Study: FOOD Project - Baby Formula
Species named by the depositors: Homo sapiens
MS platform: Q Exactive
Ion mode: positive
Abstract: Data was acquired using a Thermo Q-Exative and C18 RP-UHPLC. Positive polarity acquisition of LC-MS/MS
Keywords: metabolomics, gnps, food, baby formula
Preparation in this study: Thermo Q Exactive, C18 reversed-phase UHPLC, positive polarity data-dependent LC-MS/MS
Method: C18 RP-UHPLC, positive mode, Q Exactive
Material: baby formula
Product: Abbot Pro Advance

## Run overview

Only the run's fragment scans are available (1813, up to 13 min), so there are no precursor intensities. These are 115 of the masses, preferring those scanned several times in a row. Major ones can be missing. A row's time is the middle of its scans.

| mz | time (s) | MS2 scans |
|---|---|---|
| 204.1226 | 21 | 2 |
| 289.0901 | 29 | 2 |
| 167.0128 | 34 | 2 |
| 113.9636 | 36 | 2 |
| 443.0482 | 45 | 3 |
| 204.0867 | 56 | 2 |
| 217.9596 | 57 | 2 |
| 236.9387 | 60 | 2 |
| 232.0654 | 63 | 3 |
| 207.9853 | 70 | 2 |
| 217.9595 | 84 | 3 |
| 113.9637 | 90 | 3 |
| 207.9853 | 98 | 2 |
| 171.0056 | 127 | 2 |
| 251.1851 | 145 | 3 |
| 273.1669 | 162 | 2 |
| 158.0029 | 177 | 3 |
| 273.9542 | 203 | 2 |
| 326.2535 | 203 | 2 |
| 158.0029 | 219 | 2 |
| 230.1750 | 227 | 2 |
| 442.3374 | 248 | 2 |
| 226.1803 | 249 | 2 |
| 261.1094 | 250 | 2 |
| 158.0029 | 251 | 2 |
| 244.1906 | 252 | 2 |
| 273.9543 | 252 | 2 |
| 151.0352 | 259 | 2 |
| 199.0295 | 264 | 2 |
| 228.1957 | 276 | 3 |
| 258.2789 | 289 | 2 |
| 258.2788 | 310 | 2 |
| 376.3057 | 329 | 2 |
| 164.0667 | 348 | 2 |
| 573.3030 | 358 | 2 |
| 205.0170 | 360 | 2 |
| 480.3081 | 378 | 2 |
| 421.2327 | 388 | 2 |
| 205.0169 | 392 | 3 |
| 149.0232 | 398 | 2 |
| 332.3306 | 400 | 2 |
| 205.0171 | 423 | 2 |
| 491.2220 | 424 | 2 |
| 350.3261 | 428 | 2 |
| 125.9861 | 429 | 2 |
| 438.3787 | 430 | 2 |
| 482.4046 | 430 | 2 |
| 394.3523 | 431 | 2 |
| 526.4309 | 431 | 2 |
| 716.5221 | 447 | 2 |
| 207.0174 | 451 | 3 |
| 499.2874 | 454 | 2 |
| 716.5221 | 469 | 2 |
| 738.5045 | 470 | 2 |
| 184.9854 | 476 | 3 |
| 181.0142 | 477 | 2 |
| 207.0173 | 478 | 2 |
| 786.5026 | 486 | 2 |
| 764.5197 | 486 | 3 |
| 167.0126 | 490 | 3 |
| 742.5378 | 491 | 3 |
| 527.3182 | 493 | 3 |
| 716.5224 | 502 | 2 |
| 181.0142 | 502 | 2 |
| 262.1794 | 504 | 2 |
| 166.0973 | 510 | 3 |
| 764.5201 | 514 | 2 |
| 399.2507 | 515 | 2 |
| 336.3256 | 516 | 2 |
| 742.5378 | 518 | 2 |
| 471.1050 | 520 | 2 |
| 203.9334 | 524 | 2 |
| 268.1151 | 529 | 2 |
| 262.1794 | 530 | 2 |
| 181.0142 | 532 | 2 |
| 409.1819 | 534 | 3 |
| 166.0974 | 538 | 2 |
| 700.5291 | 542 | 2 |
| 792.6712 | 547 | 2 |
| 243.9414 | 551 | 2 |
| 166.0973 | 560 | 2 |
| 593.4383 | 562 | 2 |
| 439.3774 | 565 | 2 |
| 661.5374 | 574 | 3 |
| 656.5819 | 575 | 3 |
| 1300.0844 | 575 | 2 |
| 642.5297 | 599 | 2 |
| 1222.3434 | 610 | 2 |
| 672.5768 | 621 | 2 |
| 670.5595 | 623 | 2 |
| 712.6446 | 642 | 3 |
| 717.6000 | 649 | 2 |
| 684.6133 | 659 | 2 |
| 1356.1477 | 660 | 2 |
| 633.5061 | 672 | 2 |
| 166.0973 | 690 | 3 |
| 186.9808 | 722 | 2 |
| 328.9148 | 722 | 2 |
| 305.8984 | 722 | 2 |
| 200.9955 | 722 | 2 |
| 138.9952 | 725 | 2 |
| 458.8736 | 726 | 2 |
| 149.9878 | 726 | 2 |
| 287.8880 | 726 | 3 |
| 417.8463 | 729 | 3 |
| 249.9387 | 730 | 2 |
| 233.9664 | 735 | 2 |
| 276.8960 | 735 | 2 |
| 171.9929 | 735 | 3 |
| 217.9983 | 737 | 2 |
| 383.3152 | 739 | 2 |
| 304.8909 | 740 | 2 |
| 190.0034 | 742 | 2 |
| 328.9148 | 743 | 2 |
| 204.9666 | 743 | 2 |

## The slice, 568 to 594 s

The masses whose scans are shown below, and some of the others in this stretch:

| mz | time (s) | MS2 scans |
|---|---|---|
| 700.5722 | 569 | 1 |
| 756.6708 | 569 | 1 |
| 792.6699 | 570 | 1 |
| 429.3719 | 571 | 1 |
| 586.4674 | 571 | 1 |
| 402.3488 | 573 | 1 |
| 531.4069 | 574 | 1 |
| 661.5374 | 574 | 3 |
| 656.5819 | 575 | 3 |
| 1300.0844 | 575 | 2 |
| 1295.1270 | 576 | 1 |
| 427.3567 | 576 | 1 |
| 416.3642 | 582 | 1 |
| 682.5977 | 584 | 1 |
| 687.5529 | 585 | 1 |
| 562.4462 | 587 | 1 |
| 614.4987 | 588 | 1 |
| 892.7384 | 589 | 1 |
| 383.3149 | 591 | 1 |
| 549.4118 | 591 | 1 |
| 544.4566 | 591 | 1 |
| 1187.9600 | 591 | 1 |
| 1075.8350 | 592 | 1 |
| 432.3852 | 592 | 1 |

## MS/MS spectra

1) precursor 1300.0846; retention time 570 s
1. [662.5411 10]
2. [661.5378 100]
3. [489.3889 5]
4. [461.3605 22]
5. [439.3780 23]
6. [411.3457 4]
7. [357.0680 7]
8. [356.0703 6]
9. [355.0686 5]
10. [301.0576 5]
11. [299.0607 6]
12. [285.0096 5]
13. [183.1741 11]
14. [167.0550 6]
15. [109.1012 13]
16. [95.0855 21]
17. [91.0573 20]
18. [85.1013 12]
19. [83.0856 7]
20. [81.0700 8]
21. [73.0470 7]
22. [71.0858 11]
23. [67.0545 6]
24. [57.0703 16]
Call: Composition C78H148NaO12+; not identified further. Estimated probability 0.98. Class: Glycerolipids. Another ion of the same compound would help confirm this.
Annotated peaks:
  57.0703 = C4H9+
  67.0545 = C5H7+
  71.0858 = C5H11+
  81.0700 = C6H9+
  83.0856 = C6H11+
  85.1013 = C6H13+
  95.0855 = C7H11+
  109.1012 = C8H13+
  167.0550 = C5H11O6+
  183.1741 = C12H23O+
  285.0096 = C7H9O12+
  299.0607 = C9H15O11+
  439.3780 = C27H51O4+

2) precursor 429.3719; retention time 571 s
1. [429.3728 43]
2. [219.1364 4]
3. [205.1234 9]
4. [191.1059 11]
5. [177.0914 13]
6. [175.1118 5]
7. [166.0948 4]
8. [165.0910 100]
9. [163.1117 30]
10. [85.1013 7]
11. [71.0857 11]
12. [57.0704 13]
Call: Composition C29H49O2+; not identified further. Estimated probability 0.99.
Annotated peaks:
  57.0704 = C4H9+
  71.0857 = C5H11+
  85.1013 = C6H13+
  163.1117 = C11H15O+
  165.0910 = C10H13O2+
  175.1118 = C12H15O+
  177.0914 = C11H13O2+
  191.1059 = C12H15O2+
  429.3728 = precursor

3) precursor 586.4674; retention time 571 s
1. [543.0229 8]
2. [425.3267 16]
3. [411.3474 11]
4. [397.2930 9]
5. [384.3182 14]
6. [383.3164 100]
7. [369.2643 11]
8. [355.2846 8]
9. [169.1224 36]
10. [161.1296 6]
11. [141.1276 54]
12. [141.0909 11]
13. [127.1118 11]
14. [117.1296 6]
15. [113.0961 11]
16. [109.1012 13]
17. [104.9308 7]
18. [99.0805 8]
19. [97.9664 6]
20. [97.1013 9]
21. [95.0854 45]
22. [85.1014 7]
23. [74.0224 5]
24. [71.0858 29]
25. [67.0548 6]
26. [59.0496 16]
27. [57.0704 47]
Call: Tentative composition C33H64NO7+.
Annotated peaks:
  57.0704 = C4H9+
  59.0496 = C3H7O+
  67.0548 = C5H7+
  71.0858 = C5H11+
  85.1014 = C6H13+
  95.0854 = C7H11+
  97.1013 = C7H13+
  99.0805 = C6H11O+
  109.1012 = C8H13+
  113.0961 = C7H13O+
  127.1118 = C8H15O+
  141.0909 = C8H13O2+
  141.1276 = C9H17O+
  169.1224 = C10H17O2+
  355.2846 = C21H39O4+
  369.2643 = C21H37O5+
  383.3164 = C23H43O4+
  397.2930 = C23H41O5+ loss of C10H23NO2
  411.3474 = C25H47O4+ loss of C8H17NO3
  425.3267 = C25H45O5+ loss of C8H19NO2

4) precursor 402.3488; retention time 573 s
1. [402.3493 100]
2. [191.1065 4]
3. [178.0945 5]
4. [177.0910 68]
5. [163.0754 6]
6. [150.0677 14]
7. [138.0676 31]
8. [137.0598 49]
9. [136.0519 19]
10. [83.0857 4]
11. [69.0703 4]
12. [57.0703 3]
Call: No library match. Candidate ion formulas, none certain: C23H49NO2P+, score 0.08. Fragments with one fitting formula: 83.0857 C6H11+, 69.0703 C5H9+.

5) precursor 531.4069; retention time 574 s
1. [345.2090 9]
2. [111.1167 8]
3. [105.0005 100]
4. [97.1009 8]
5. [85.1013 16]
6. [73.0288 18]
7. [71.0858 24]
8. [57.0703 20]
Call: Likely CCCCCCCCCCCCOC(=O)CCSCCC(=O)OCCCCCCC(O)CCCCC or a close isomer (C30H58O5S, [M+H]+). Estimated probability 0.86.
Annotated peaks:
  57.0703 = C4H9+
  71.0858 = C5H11+
  73.0288 = C3H5O2+
  85.1013 = C6H13+
  97.1009 = C7H13+
  105.0005 = C3H5O2S+
  111.1167 = C8H15+
  345.2090 = C18H33O4S+ loss of C12H26O

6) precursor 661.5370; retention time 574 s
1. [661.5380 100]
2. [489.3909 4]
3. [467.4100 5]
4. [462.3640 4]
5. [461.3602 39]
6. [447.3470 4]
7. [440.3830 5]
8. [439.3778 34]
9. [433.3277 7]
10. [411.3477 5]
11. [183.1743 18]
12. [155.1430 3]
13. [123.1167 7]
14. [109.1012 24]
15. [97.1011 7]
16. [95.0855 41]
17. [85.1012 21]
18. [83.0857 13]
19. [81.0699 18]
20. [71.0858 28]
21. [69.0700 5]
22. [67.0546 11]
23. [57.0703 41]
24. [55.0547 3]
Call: Tentative composition C39H74NaO6+.
Annotated peaks:
  55.0547 = C4H7+
  57.0703 = C4H9+
  67.0546 = C5H7+
  69.0700 = C5H9+
  71.0858 = C5H11+
  81.0699 = C6H9+
  83.0857 = C6H11+
  85.1012 = C6H13+
  95.0855 = C7H11+
  97.1011 = C7H13+
  109.1012 = C8H13+
  123.1167 = C9H15+
  155.1430 = C10H19O+
  183.1743 = C12H23O+
  411.3477 = C25H47O4+
  433.3277 = C25H46NaO4+
  461.3602 = C27H50NaO4+
  467.4100 = C29H55O4+ loss of C10H19NaO2
  489.3909 = C29H54NaO4+ loss of C10H20O2
  661.5380 = precursor

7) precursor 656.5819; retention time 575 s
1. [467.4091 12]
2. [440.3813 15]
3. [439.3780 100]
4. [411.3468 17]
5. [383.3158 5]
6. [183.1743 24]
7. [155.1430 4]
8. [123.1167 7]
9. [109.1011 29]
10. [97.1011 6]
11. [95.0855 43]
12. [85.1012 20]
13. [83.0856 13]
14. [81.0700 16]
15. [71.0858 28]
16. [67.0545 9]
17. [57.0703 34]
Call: Lipid: TG 36:0 (C39H74O6, [M+NH4]+).
Annotated peaks:
  57.0703 = C4H9+
  67.0545 = C5H7+
  71.0858 = C5H11+
  81.0700 = C6H9+
  83.0856 = C6H11+
  85.1012 = C6H13+
  95.0855 = C7H11+
  97.1011 = C7H13+
  109.1011 = C8H13+
  123.1167 = C9H15+
  155.1430 = C10H19O+
  183.1743 = C12H23O+
  383.3158 = C23H43O4+
  411.3468 = C25H47O4+
  439.3780 = C27H51O4+
  467.4091 = C29H55O4+ loss of C10H23NO2

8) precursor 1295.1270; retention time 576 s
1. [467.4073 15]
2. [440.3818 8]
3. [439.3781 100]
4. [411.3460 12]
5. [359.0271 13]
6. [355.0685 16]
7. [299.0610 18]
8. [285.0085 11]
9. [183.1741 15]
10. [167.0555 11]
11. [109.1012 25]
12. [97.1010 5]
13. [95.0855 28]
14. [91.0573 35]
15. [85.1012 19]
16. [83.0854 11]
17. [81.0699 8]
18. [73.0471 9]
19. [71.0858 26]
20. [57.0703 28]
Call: Appears at about the same time as scan 7, and together they fit one molecule, C39H74O6, as [M+NH4]+ there and [2M+NH4]+ here. So this ion is probably C78H152NO12+.
Annotated peaks:
  57.0703 = C4H9+
  71.0858 = C5H11+
  81.0699 = C6H9+
  83.0854 = C6H11+
  85.1012 = C6H13+
  95.0855 = C7H11+
  97.1010 = C7H13+
  109.1012 = C8H13+
  167.0555 = C5H11O6+
  183.1741 = C12H23O+
  285.0085 = C7H9O12+
  299.0610 = C9H15O11+
  411.3460 = C25H47O4+
  439.3781 = C27H51O4+
  467.4073 = C29H55O4+

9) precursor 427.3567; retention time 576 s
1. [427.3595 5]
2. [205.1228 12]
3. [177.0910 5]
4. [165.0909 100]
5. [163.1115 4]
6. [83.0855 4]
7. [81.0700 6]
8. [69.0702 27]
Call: Composition C29H47O2+; not identified further. Estimated probability 0.99.
Annotated peaks:
  69.0702 = C5H9+
  81.0700 = C6H9+
  83.0855 = C6H11+
  163.1115 = C11H15O+
  165.0909 = C10H13O2+
  177.0910 = C11H13O2+
  205.1228 = C13H17O2+
  427.3595 = precursor

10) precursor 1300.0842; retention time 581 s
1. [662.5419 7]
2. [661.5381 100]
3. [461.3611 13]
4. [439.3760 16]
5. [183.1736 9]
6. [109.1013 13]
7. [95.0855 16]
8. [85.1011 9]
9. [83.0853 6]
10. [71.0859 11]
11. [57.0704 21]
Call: Appears at about the same time as scan 7, and together they fit one molecule, C39H74O6, as [M+NH4]+ there and [2M+Na]+ here. So this ion is probably C78H148NaO12+.

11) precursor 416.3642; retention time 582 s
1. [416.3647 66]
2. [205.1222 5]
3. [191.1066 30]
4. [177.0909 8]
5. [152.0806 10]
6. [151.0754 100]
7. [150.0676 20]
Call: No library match. Candidate ion formulas, none certain: C24H51NO2P+, score 0.11.

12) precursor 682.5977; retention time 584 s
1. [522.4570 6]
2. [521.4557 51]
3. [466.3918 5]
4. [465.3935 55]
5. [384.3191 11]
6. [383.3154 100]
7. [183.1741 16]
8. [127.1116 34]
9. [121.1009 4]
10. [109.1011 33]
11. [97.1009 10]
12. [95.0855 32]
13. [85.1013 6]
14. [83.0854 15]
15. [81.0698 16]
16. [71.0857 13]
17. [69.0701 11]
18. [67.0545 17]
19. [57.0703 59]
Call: Level 3: TG 38:1 | C41H76O6 | [M+NH4]+.
Annotated peaks:
  57.0703 = C4H9+
  67.0545 = C5H7+
  69.0701 = C5H9+
  71.0857 = C5H11+
  81.0698 = C6H9+
  83.0854 = C6H11+
  85.1013 = C6H13+
  95.0855 = C7H11+
  97.1009 = C7H13+
  109.1011 = C8H13+
  121.1009 = C9H13+
  127.1116 = C8H15O+
  183.1741 = C12H23O+
  383.3154 = C23H43O4+
  465.3935 = C29H53O4+
  521.4557 = C33H61O4+ loss of C8H19NO2

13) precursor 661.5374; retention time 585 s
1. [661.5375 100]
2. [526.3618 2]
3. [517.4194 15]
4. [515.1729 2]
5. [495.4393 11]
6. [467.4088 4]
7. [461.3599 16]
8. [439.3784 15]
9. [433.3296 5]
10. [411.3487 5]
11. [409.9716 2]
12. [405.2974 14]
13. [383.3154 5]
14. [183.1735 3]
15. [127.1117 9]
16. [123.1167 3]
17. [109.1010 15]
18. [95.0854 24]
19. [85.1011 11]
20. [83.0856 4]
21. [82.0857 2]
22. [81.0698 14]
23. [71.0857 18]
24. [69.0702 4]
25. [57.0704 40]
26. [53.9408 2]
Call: Comes out with scan 7, and together they fit one molecule, C39H74O6, as [M+NH4]+ there and [M+Na]+ here. The ion is then C39H74NaO6+.
Annotated peaks:
  57.0704 = C4H9+
  69.0702 = C5H9+
  71.0857 = C5H11+
  81.0698 = C6H9+
  83.0856 = C6H11+
  85.1011 = C6H13+
  95.0854 = C7H11+
  109.1010 = C8H13+
  123.1167 = C9H15+
  127.1117 = C8H15O+
  183.1735 = C12H23O+
  383.3154 = C23H43O4+
  405.2974 = C23H42NaO4+
  411.3487 = C25H47O4+
  433.3296 = C25H46NaO4+
  439.3784 = C27H51O4+
  461.3599 = C27H50NaO4+
  661.5375 = precursor

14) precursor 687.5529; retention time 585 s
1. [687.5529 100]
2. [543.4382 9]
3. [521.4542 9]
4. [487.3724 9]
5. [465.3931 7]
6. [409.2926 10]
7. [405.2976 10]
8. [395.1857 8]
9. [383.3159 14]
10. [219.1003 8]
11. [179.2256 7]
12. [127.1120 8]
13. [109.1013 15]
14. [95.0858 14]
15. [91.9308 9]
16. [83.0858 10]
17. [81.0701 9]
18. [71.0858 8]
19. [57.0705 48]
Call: Comes out with scan 12, and together they fit one molecule, C41H76O6, as [M+NH4]+ there and [M+Na]+ here. That would make the ion C41H76NaO6+.
Annotated peaks:
  57.0705 = C4H9+
  71.0858 = C5H11+
  81.0701 = C6H9+
  83.0858 = C6H11+
  95.0858 = C7H11+
  109.1013 = C8H13+
  127.1120 = C8H15O+
  383.3159 = C23H43O4+
  405.2976 = C23H42NaO4+
  409.2926 = C22H42NaO5+
  543.4382 = C33H60NaO4+ loss of C8H16O2
  687.5529 = precursor

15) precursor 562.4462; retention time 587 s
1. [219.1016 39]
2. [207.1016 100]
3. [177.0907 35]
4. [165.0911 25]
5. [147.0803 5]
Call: Composition C34H60NO5+; not identified further. Estimated probability 0.99.
Annotated peaks:
  147.0803 = C10H11O+
  165.0911 = C10H13O2+
  177.0907 = C11H13O2+
  207.1016 = C12H15O3+
  219.1016 = C13H15O3+

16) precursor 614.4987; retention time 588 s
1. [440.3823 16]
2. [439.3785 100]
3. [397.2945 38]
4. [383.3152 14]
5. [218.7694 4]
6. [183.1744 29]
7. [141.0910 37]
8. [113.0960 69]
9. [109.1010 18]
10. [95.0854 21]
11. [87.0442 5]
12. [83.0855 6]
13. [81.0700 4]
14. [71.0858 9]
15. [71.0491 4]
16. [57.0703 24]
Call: Tentative composition C35H68NO7+.
Annotated peaks:
  57.0703 = C4H9+
  71.0491 = C4H7O+
  71.0858 = C5H11+
  81.0700 = C6H9+
  83.0855 = C6H11+
  87.0442 = C4H7O2+
  95.0854 = C7H11+
  109.1010 = C8H13+
  113.0960 = C7H13O+
  141.0910 = C8H13O2+
  183.1744 = C12H23O+
  383.3152 = C23H43O4+
  397.2945 = C23H41O5+
  439.3785 = C27H51O4+ loss of C8H17NO3

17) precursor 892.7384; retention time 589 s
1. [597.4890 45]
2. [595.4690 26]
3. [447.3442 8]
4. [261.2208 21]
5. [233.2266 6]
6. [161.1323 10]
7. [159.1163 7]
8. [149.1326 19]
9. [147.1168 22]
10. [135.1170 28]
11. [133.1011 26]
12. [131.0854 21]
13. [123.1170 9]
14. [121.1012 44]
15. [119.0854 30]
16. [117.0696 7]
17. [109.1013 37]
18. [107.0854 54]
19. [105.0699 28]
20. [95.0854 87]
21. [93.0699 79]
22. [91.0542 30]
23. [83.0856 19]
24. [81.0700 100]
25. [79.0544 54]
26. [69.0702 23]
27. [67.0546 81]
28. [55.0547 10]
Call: triacylglycerol; TG 54:8; C57H94O6; [M+NH4]+.
Annotated peaks:
  55.0547 = C4H7+
  67.0546 = C5H7+
  69.0702 = C5H9+
  79.0544 = C6H7+
  81.0700 = C6H9+
  83.0856 = C6H11+
  91.0542 = C7H7+
  93.0699 = C7H9+
  95.0854 = C7H11+
  105.0699 = C8H9+
  107.0854 = C8H11+
  109.1013 = C8H13+
  117.0696 = C9H9+
  119.0854 = C9H11+
  121.1012 = C9H13+
  123.1170 = C9H15+
  131.0854 = C10H11+
  133.1011 = C10H13+
  135.1170 = C10H15+
  147.1168 = C11H15+
  149.1326 = C11H17+
  159.1163 = C12H15+
  161.1323 = C12H17+
  233.2266 = C17H29+
  261.2208 = C18H29O+
  597.4890 = C39H65O4+

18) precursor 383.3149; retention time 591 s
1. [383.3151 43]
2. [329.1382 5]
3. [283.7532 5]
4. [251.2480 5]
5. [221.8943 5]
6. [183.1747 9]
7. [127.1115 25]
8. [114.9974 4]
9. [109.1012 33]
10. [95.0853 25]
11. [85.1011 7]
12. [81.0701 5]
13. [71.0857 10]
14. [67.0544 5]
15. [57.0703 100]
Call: Composition C23H43O4+; not identified further. May be an in-source fragment. Estimated probability 0.93.
Annotated peaks:
  57.0703 = C4H9+
  67.0544 = C5H7+
  71.0857 = C5H11+
  81.0701 = C6H9+
  85.1011 = C6H13+
  95.0853 = C7H11+
  109.1012 = C8H13+
  127.1115 = C8H15O+
  183.1747 = C12H23O+
  383.3151 = precursor

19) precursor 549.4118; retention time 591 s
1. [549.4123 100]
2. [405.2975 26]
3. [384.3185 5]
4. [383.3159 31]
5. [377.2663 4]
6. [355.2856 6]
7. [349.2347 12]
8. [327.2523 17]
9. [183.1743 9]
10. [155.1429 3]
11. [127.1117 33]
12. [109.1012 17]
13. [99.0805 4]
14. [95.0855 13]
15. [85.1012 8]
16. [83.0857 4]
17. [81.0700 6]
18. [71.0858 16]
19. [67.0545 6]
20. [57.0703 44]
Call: Ion C31H58NaO6+, likely [M+Na]+ of C31H58O6; structure open. Estimated probability 0.99.
Annotated peaks:
  57.0703 = C4H9+
  67.0545 = C5H7+
  71.0858 = C5H11+
  81.0700 = C6H9+
  83.0857 = C6H11+
  85.1012 = C6H13+
  95.0855 = C7H11+
  99.0805 = C6H11O+
  109.1012 = C8H13+
  127.1117 = C8H15O+
  155.1429 = C10H19O+
  183.1743 = C12H23O+
  327.2523 = C19H35O4+
  349.2347 = C19H34NaO4+
  355.2856 = C21H39O4+ loss of C10H19NaO2
  377.2663 = C21H38NaO4+ loss of C10H20O2
  383.3159 = C23H43O4+ loss of C8H15NaO2
  405.2975 = C23H42NaO4+ loss of C8H16O2
  549.4123 = precursor

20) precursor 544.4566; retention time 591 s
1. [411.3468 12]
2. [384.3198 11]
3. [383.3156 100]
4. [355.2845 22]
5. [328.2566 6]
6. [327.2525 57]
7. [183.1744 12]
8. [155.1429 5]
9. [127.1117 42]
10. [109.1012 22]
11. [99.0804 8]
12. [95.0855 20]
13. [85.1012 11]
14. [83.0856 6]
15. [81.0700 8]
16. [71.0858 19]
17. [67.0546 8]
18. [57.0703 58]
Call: Elutes with scan 19, and the two masses fit one molecule, C31H58O6, as [M+Na]+ there and [M+NH4]+ here. That would make the ion C31H62NO6+.
Annotated peaks:
  57.0703 = C4H9+
  67.0546 = C5H7+
  71.0858 = C5H11+
  81.0700 = C6H9+
  83.0856 = C6H11+
  85.1012 = C6H13+
  95.0855 = C7H11+
  99.0804 = C6H11O+
  109.1012 = C8H13+
  127.1117 = C8H15O+
  155.1429 = C10H19O+
  183.1744 = C12H23O+
  327.2525 = C19H35O4+
  355.2845 = C21H39O4+ loss of C10H23NO2
  383.3156 = C23H43O4+ loss of C8H19NO2
  411.3468 = C25H47O4+ loss of C6H15NO2

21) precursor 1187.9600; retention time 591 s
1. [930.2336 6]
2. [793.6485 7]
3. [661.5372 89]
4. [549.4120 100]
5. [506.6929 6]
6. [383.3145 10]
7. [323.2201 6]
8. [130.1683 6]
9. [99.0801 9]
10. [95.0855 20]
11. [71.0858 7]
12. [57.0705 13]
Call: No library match. Formula: undetermined. Fragments with one fitting formula: 95.0855 C7H11+, 71.0858 C5H11+, 57.0705 C4H9+.

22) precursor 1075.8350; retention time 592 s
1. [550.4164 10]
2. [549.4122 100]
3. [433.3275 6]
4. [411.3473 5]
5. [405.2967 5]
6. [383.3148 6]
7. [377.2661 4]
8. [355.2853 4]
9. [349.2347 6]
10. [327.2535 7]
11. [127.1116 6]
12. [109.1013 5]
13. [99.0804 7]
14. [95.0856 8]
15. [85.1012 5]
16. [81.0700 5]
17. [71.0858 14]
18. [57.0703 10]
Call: Elutes with scan 19, and together they fit one molecule, C31H58O6, as [M+Na]+ there and [2M+Na]+ here. The ion is then C62H116NaO12+.

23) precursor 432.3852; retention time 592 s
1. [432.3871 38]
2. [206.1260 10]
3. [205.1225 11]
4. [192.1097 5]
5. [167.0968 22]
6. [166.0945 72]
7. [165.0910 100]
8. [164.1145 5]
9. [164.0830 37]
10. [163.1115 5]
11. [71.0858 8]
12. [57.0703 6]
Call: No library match. Formula: undetermined. Fragments with one fitting formula: 71.0858 C5H11+, 57.0703 C4H9+.

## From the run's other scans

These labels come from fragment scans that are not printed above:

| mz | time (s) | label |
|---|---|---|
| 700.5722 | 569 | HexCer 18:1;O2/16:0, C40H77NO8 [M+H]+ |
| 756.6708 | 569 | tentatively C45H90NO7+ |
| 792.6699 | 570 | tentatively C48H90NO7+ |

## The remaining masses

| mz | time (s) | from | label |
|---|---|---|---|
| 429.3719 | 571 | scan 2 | C29H49O2+ |
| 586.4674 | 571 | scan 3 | tentatively C33H64NO7+ |
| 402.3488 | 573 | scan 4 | unassigned |
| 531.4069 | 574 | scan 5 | likely CCCCCCCCCCCCOC(=O)CCSCCC(=O)OCCCCCCC(O)CCCCC or an isomer, C30H58O5S [M+H]+, usually a lab contaminant |
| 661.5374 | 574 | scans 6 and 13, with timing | probably [M+Na]+ of the molecule that gives 656.5819 (TG 36:0) |
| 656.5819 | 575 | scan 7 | TG 36:0, C39H74O6 [M+NH4]+ |
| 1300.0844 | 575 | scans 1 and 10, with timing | probably [2M+Na]+ of the molecule that gives 656.5819 (TG 36:0) |
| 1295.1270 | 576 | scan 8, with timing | probably [2M+NH4]+ of the molecule that gives 656.5819 (TG 36:0) |
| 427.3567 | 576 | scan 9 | C29H47O2+ |
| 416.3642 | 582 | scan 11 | unassigned |
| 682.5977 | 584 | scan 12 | TG 38:1, C41H76O6 [M+NH4]+ |
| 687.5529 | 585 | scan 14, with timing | probably [M+Na]+ of the molecule that gives 682.5977 (TG 38:1) |
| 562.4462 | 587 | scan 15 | C34H60NO5+ |
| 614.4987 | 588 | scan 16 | tentatively C35H68NO7+ |
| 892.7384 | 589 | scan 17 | TG 54:8, C57H94O6 [M+NH4]+ |
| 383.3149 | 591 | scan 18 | C23H43O4+ |
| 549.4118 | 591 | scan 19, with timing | probably [M+Na]+ of the molecule that gives 544.4566 (C31H58O6) |
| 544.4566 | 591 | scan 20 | probably C31H58O6 [M+NH4]+ |
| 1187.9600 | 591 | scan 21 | unassigned |
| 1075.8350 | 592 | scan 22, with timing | probably [2M+Na]+ of the molecule that gives 544.4566 (C31H58O6) |
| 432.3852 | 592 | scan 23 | unassigned |

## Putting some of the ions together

- At 575 s, 4 masses probably come from one molecule, TG 36:0 (C39H74O6): 656.5819 [M+NH4]+, 661.5374 [M+Na]+, 1300.0844 [2M+Na]+ and 1295.1270 [2M+NH4]+.
- At 584 s, 2 masses probably come from one molecule, TG 38:1 (C41H76O6): 682.5977 [M+NH4]+ and 687.5529 [M+Na]+.
- At 591 s, 3 masses probably come from one molecule, C31H58O6: 544.4566 [M+NH4]+, 549.4118 [M+Na]+ and 1075.8350 [2M+Na]+.